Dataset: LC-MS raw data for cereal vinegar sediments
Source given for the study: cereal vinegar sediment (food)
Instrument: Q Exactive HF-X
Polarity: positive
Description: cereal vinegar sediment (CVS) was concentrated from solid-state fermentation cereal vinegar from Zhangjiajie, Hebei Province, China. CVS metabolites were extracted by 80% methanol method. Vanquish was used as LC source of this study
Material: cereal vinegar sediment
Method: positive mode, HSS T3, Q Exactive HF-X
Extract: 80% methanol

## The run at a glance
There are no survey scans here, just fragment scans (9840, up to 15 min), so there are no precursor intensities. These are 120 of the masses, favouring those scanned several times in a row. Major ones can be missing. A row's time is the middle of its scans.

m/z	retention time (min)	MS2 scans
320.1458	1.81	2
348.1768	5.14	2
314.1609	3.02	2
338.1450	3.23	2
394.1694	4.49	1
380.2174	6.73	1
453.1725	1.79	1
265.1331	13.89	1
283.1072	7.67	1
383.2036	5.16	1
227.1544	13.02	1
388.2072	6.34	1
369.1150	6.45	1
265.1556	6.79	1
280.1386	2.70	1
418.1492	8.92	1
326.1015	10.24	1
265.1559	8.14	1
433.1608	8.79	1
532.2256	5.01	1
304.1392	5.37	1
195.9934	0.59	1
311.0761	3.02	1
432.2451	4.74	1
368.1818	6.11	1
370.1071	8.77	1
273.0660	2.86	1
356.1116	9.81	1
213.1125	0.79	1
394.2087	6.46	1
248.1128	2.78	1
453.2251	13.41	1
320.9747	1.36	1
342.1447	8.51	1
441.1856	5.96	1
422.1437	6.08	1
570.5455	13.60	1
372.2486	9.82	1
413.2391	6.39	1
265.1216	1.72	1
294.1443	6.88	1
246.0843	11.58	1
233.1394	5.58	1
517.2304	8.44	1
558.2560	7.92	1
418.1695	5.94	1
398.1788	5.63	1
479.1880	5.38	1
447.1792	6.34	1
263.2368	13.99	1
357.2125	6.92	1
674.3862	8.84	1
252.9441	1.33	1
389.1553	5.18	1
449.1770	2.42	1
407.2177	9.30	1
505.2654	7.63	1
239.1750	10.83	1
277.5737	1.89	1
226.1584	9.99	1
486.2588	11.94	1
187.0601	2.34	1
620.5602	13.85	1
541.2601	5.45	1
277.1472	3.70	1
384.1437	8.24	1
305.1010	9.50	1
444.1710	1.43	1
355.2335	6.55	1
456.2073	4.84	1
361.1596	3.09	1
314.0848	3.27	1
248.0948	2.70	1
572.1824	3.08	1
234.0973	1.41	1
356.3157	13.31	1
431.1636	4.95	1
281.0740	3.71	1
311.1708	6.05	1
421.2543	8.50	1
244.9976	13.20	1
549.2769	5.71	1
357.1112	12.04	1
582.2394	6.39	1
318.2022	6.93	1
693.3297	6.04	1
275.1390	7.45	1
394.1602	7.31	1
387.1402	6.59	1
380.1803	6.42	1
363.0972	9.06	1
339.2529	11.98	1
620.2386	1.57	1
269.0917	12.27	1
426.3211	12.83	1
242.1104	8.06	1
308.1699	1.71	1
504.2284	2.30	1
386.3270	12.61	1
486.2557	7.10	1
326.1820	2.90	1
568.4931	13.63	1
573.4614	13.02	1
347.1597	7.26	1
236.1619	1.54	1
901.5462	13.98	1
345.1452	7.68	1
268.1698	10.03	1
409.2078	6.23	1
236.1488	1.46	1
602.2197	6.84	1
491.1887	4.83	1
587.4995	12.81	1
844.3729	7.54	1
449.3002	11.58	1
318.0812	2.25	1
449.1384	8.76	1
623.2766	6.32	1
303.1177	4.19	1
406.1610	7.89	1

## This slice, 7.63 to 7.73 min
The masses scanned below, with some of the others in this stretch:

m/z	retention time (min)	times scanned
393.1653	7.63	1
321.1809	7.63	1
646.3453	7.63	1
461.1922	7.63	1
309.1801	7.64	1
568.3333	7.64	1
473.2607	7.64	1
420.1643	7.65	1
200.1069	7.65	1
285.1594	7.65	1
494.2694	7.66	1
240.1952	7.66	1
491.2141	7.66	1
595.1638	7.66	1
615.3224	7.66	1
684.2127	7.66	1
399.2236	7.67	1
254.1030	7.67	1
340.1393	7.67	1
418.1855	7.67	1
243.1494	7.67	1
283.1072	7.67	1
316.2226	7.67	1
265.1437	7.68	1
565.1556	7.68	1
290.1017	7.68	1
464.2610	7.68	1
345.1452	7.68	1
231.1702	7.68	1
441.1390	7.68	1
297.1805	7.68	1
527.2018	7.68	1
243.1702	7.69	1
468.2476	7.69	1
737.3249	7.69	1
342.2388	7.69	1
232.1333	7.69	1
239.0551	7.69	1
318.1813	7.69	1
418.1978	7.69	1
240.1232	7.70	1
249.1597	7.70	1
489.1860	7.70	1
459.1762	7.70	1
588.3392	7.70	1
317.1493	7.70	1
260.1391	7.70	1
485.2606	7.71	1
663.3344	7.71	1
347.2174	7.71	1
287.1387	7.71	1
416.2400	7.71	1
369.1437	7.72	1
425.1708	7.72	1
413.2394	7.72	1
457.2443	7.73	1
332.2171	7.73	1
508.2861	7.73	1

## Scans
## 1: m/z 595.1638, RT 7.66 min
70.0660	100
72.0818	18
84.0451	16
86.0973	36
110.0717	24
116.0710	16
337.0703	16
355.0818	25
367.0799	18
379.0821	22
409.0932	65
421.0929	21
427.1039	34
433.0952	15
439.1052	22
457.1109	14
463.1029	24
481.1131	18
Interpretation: Fragments with one fitting formula: 116.0710 C5H10NO2+, 110.0717 C5H8N3+, 86.0973 C5H12N+, 84.0451 C4H6NO+, 70.0660 C4H8N+.

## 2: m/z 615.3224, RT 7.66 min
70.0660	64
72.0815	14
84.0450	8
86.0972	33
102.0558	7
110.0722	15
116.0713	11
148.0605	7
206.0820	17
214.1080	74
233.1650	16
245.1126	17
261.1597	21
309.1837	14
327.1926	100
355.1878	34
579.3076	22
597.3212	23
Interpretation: Fragments with one fitting formula: 116.0713 C5H10NO2+, 110.0722 C5H8N3+, 102.0558 C4H8NO2+, 86.0972 C5H12N+, 84.0450 C4H6NO+, 72.0815 C4H10N+, 70.0660 C4H8N+.

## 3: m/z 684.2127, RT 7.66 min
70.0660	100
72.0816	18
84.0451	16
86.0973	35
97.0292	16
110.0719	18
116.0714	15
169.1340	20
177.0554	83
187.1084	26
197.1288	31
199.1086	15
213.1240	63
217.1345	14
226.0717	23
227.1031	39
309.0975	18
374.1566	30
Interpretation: Fragments with one fitting formula: 169.1340 C9H17N2O+, 116.0714 C5H10NO2+, 110.0719 C5H8N3+, 97.0292 C5H5O2+, 86.0973 C5H12N+, 84.0451 C4H6NO+, 72.0816 C4H10N+, 70.0660 C4H8N+.

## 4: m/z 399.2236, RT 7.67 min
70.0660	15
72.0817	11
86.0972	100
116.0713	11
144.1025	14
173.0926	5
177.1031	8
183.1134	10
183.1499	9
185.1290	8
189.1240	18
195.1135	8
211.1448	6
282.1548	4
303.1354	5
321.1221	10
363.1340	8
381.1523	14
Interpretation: Ion C18H31N4O6+, likely [M+H]+ of C18H30N4O6; structure open. Confidence 0.84.
Peak assignments:
  m/z 70.0660 C4H8N+
  m/z 72.0817 C4H10N+
  m/z 86.0972 C5H12N+
  m/z 116.0713 C5H10NO2+
  m/z 144.1025 C7H14NO2+
  m/z 173.0926 C7H13N2O3+
  m/z 177.1031 C10H13N2O+
  m/z 183.1134 C9H15N2O2+
  m/z 183.1499 C10H19N2O+
  m/z 185.1290 C9H17N2O2+
  m/z 189.1240 C8H17N2O3+
  m/z 195.1135 C10H15N2O2+
  m/z 211.1448 C11H19N2O2+
  m/z 303.1354 C16H19N2O4+

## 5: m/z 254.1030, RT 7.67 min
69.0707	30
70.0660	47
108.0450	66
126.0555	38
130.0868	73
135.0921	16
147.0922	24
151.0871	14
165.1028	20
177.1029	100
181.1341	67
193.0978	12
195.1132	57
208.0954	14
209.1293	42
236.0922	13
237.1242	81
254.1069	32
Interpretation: Ion formula probably C12H16NO5+. This scan alone may not settle the call.

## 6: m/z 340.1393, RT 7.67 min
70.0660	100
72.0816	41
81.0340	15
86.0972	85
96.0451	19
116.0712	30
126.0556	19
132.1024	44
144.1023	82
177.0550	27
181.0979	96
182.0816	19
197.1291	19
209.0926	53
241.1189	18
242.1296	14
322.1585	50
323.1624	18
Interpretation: Ion C16H22NO7+, likely [M+H]+ of C16H21NO7; structure open. This scan alone may not settle the call. Confidence 0.85.
Peak assignments:
  m/z 70.0660 C4H8N+
  m/z 72.0816 C4H10N+
  m/z 81.0340 C5H5O+
  m/z 86.0972 C5H12N+
  m/z 96.0451 C5H6NO+
  m/z 116.0712 C5H10NO2+
  m/z 126.0556 C6H8NO2+
  m/z 132.1024 C6H14NO2+
  m/z 144.1023 C7H14NO2+
  m/z 177.0550 C10H9O3+
  m/z 182.0816 C9H12NO3+

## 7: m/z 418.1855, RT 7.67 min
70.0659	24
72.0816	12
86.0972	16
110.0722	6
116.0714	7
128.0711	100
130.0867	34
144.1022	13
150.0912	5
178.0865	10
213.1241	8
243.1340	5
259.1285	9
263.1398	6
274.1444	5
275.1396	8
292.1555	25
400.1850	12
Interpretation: Fragments with one fitting formula: 144.1022 C7H14NO2+, 130.0867 C6H12NO2+, 128.0711 C6H10NO2+, 116.0714 C5H10NO2+, 110.0722 C5H8N3+, 86.0972 C5H12N+, 72.0816 C4H10N+, 70.0659 C4H8N+.

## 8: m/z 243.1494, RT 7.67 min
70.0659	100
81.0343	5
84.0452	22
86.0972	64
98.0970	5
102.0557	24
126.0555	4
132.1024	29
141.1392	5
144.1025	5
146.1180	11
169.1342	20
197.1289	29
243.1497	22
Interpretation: Ion C15H19N2O+, likely [M+H]+ of C15H18N2O; structure open. Confidence 0.78.
Peak assignments:
  m/z 70.0659 C4H8N+
  m/z 81.0343 C5H5O+
  m/z 84.0452 C4H6NO+
  m/z 86.0972 C5H12N+
  m/z 98.0970 C6H12N+
  m/z 243.1497 C15H19N2O+ precursor

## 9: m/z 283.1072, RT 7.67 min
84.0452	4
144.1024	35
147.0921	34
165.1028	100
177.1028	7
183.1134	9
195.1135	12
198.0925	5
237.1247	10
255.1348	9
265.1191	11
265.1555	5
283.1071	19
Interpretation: Formula candidates: C16H15N2O3+ 0.61. Top candidate: [M+H]+ of C16H14N2O3. Assuming C16H15N2O3+: fragment formulas: 198.0925 C13H12NO+, 147.0921 C9H11N2+, 84.0452 C4H6NO+.

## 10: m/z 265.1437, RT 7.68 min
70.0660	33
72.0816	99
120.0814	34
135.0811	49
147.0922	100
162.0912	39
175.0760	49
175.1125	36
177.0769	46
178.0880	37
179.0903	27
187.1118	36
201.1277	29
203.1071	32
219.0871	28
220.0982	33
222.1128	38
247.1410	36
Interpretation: Mass differences fit CH2O2 + H2O to 201.1277. Fragments with one fitting formula: 147.0922 C9H11N2+, 135.0811 C9H11O+, 120.0814 C8H10N+, 72.0816 C4H10N+, 70.0660 C4H8N+.

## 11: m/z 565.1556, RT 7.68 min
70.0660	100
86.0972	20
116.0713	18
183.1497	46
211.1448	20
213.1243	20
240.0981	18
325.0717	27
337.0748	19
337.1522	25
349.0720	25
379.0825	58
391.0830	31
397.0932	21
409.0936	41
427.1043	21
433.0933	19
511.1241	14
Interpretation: Fragments with one fitting formula: 116.0713 C5H10NO2+, 86.0972 C5H12N+, 70.0660 C4H8N+.

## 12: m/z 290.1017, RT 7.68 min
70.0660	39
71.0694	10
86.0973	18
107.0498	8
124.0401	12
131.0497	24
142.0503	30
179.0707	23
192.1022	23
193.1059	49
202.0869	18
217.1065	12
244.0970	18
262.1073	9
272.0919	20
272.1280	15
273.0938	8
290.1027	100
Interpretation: Ion formula probably C15H16NO5+. This scan alone may not settle the call. Confidence 0.71.
Peak assignments:
  m/z 70.0660 C4H8N+
  m/z 107.0498 C7H7O+
  m/z 124.0401 C6H6NO2+
  m/z 131.0497 C9H7O+
  m/z 142.0503 C6H8NO3+
  m/z 179.0707 C10H11O3+
  m/z 192.1022 C11H14NO2+ (C4H2O3 lost)
  m/z 202.0869 C12H12NO2+ (C3H4O3 lost)
  m/z 244.0970 C14H14NO3+ (CH2O2 lost)
  m/z 290.1027 C15H16NO5+ precursor

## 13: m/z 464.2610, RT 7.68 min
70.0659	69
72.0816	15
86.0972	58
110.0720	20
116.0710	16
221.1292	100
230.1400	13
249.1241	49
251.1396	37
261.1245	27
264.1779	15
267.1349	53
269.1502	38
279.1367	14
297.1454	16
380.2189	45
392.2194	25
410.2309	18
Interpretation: Mass differences fit 3 H2O to 410.2309. Fragments with one fitting formula: 116.0710 C5H10NO2+, 110.0720 C5H8N3+, 86.0972 C5H12N+, 72.0816 C4H10N+, 70.0659 C4H8N+.

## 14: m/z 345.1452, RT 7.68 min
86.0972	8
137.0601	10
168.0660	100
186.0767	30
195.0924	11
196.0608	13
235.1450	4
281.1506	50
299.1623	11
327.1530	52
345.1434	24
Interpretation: Fragments with one fitting formula: 168.0660 C8H10NO3+, 86.0972 C5H12N+.

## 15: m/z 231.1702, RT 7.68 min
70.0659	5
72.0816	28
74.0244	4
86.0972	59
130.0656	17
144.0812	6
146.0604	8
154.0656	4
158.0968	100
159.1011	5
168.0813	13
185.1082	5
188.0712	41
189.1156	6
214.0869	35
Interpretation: Ion C11H23N2O3+, likely [M+H]+ of C11H22N2O3; structure open. Much of the strong signal is not assigned to this ion.

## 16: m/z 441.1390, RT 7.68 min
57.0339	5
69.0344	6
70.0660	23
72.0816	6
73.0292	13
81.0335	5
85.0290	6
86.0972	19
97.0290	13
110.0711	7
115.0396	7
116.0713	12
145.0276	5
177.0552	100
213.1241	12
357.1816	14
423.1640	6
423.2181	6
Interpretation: Formula candidates: C17H27N2NaO8P+ 0.18. Fragments with one fitting formula: 116.0713 C5H10NO2+, 115.0396 C5H7O3+, 97.0290 C5H5O2+, 86.0972 C5H12N+, 85.0290 C4H5O2+, 73.0292 C3H5O2+, 72.0816 C4H10N+, 70.0660 C4H8N+.

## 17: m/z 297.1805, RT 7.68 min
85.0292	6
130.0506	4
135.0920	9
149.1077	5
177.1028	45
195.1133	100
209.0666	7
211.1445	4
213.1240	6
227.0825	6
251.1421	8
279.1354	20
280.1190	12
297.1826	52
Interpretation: Ion formula probably C15H25N2O4+. Another ion of the same compound would help confirm this. Confidence 0.62.
Peak assignments:
  m/z 85.0292 C4H5O2+
  m/z 130.0506 C5H8NO3+
  m/z 135.0920 C8H11N2+
  m/z 149.1077 C9H13N2+
  m/z 177.1028 C10H13N2O+
  m/z 195.1133 C10H15N2O2+
  m/z 211.1445 C11H19N2O2+ (C4H6O2 lost)
  m/z 213.1240 C10H17N2O3+ (C5H8O lost)
  m/z 297.1826 C15H25N2O4+ precursor

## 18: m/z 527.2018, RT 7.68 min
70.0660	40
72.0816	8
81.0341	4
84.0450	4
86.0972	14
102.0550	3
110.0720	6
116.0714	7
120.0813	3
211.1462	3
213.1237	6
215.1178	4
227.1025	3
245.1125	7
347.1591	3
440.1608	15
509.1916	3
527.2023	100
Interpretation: Fragments with one fitting formula: 120.0813 C8H10N+, 116.0714 C5H10NO2+, 110.0720 C5H8N3+, 102.0550 C4H8NO2+, 86.0972 C5H12N+, 84.0450 C4H6NO+, 81.0341 C5H5O+, 72.0816 C4H10N+, 70.0660 C4H8N+.

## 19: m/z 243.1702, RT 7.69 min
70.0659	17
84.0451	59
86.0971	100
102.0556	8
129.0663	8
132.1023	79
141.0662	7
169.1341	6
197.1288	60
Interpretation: Ion formula probably C12H23N2O3+. Confidence 0.83.
Peak assignments:
  m/z 70.0659 C4H8N+
  m/z 84.0451 C4H6NO+
  m/z 86.0971 C5H12N+
  m/z 102.0556 C4H8NO2+
  m/z 129.0663 C5H9N2O2+
  m/z 132.1023 C6H14NO2+
  m/z 141.0662 C6H9N2O2+
  m/z 169.1341 C9H17N2O+ (C3H6O2 lost)
  m/z 197.1288 C10H17N2O2+ (C2H6O lost)

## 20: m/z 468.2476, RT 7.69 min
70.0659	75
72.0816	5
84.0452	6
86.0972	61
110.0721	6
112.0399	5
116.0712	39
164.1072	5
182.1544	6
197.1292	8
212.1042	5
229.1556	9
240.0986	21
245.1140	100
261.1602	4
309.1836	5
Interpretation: Fragments with one fitting formula: 116.0712 C5H10NO2+, 110.0721 C5H8N3+, 86.0972 C5H12N+, 84.0452 C4H6NO+, 72.0816 C4H10N+, 70.0659 C4H8N+.

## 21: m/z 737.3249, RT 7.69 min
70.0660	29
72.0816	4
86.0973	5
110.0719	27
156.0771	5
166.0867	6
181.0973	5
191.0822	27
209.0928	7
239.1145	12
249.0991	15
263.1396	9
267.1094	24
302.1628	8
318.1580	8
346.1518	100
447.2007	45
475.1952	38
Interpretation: Fragments with one fitting formula: 156.0771 C6H10N3O2+, 110.0719 C5H8N3+, 70.0660 C4H8N+.

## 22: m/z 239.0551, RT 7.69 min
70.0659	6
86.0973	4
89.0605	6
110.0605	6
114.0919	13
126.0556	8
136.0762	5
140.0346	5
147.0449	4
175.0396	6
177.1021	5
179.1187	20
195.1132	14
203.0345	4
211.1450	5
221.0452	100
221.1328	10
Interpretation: Ion C11H11O6+, likely [M+H]+ of C11H10O6; structure open. Confidence 0.84.
Peak assignments:
  m/z 147.0449 C9H7O2+ (C2H4O4 lost)
  m/z 175.0396 C10H7O3+ (CH2O2 + H2O lost)
  m/z 203.0345 C11H7O4+ (2 H2O lost)
  m/z 221.0452 C11H9O5+ (H2O lost)

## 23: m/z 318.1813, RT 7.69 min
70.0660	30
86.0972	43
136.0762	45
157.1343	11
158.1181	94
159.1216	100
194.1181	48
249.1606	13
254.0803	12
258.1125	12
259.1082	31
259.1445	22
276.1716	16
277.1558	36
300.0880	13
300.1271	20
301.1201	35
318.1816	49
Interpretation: Ion formula probably C17H24N3O3+. Another ion of the same compound would help confirm this. Confidence 0.82.
Peak assignments:
  m/z 70.0660 C4H8N+
  m/z 86.0972 C5H12N+
  m/z 136.0762 C8H10NO+
  m/z 157.1343 C8H17N2O+
  m/z 158.1181 C8H16NO2+
  m/z 194.1181 C11H16NO2+
  m/z 249.1606 C14H21N2O2+ (C3H3NO lost)
  m/z 259.1082 C14H15N2O3+ (C3H9N lost)
  m/z 259.1445 C15H19N2O2+ (C2H5NO lost)
  m/z 276.1716 C15H22N3O2+ (C2H2O lost)
  m/z 277.1558 C15H21N2O3+ (C2H3N lost)
  m/z 318.1816 C17H24N3O3+ precursor

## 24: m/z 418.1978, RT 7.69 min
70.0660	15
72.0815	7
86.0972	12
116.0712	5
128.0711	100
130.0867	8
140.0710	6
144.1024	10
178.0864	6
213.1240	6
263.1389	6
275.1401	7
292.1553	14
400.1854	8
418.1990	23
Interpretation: Ion C21H28N3O6+, likely [M+H]+ of C21H27N3O6; structure open. Confidence 0.84.
Peak assignments:
  m/z 70.0660 C4H8N+
  m/z 72.0815 C4H10N+
  m/z 86.0972 C5H12N+
  m/z 116.0712 C5H10NO2+
  m/z 128.0711 C6H10NO2+
  m/z 130.0867 C6H12NO2+
  m/z 140.0710 C7H10NO2+
  m/z 144.1024 C7H14NO2+
  m/z 178.0864 C10H12NO2+
  m/z 213.1240 C10H17N2O3+
  m/z 275.1401 C15H19N2O3+
  m/z 292.1553 C16H22NO4+
  m/z 418.1990 C21H28N3O6+ precursor

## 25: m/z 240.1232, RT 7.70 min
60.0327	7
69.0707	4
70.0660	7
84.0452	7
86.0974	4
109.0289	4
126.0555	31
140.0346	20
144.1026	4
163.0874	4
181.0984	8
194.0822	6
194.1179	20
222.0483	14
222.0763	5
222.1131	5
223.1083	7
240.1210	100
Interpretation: Ion C12H18NO4+, likely [M+H]+ of C12H17NO4; structure open. Confidence 0.88.
Peak assignments:
  m/z 69.0707 C5H9+
  m/z 70.0660 C4H8N+
  m/z 84.0452 C4H6NO+
  m/z 86.0974 C5H12N+
  m/z 109.0289 C6H5O2+
  m/z 126.0555 C6H8NO2+
  m/z 140.0346 C6H6NO3+
  m/z 144.1026 C7H14NO2+ (C5H4O2 lost)
  m/z 194.0822 C10H12NO3+ (C2H6O lost)
  m/z 194.1179 C11H16NO2+ (CH2O2 lost)
  m/z 222.1131 C12H16NO3+ (H2O lost)

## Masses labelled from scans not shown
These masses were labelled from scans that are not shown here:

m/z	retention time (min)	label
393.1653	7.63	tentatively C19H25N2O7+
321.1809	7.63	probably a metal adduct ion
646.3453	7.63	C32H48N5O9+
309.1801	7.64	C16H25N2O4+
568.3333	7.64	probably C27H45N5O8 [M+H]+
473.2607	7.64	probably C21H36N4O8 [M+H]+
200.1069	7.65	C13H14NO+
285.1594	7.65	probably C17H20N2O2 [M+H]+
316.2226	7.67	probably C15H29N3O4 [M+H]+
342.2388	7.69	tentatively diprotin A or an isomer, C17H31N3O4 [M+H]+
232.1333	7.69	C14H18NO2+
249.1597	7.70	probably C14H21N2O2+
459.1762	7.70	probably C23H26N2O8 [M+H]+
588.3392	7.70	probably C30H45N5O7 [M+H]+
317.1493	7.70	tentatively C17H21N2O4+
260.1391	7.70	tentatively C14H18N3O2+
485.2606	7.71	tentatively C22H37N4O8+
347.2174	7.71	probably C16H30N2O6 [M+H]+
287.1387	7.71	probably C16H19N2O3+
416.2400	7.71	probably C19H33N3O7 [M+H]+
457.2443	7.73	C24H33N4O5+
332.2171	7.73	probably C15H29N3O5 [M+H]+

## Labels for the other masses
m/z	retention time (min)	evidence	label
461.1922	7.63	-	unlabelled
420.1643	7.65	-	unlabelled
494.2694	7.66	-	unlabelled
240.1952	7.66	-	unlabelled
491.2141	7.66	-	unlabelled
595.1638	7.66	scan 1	unlabelled
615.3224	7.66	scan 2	unlabelled
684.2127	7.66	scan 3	unlabelled
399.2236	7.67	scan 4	probably C18H30N4O6 [M+H]+
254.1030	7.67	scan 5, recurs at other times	tentatively C12H16NO5+ (perhaps background, or a peak's tail)
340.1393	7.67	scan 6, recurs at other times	probably C16H21NO7 [M+H]+ (perhaps background, or a peak's tail)
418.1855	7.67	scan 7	unlabelled
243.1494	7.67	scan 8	probably C15H18N2O [M+H]+
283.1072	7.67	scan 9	unlabelled
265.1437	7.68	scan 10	unlabelled
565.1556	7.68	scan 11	unlabelled
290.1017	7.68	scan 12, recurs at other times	tentatively C15H16NO5+ (perhaps background, or a peak's tail)
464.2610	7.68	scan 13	unlabelled
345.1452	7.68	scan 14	unlabelled
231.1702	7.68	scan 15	probably C11H22N2O3 [M+H]+ (the spectrum may be mixed)
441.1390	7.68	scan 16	unlabelled
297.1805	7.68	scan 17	tentatively C15H25N2O4+
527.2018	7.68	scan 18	unlabelled
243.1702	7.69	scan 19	tentatively C12H23N2O3+
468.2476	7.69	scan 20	unlabelled
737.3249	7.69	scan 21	unlabelled
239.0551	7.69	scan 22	probably C11H10O6 [M+H]+
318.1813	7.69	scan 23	tentatively C17H24N3O3+
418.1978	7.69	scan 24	probably C21H27N3O6 [M+H]+
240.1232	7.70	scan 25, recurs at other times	probably C12H17NO4 [M+H]+ (perhaps background, or a peak's tail)
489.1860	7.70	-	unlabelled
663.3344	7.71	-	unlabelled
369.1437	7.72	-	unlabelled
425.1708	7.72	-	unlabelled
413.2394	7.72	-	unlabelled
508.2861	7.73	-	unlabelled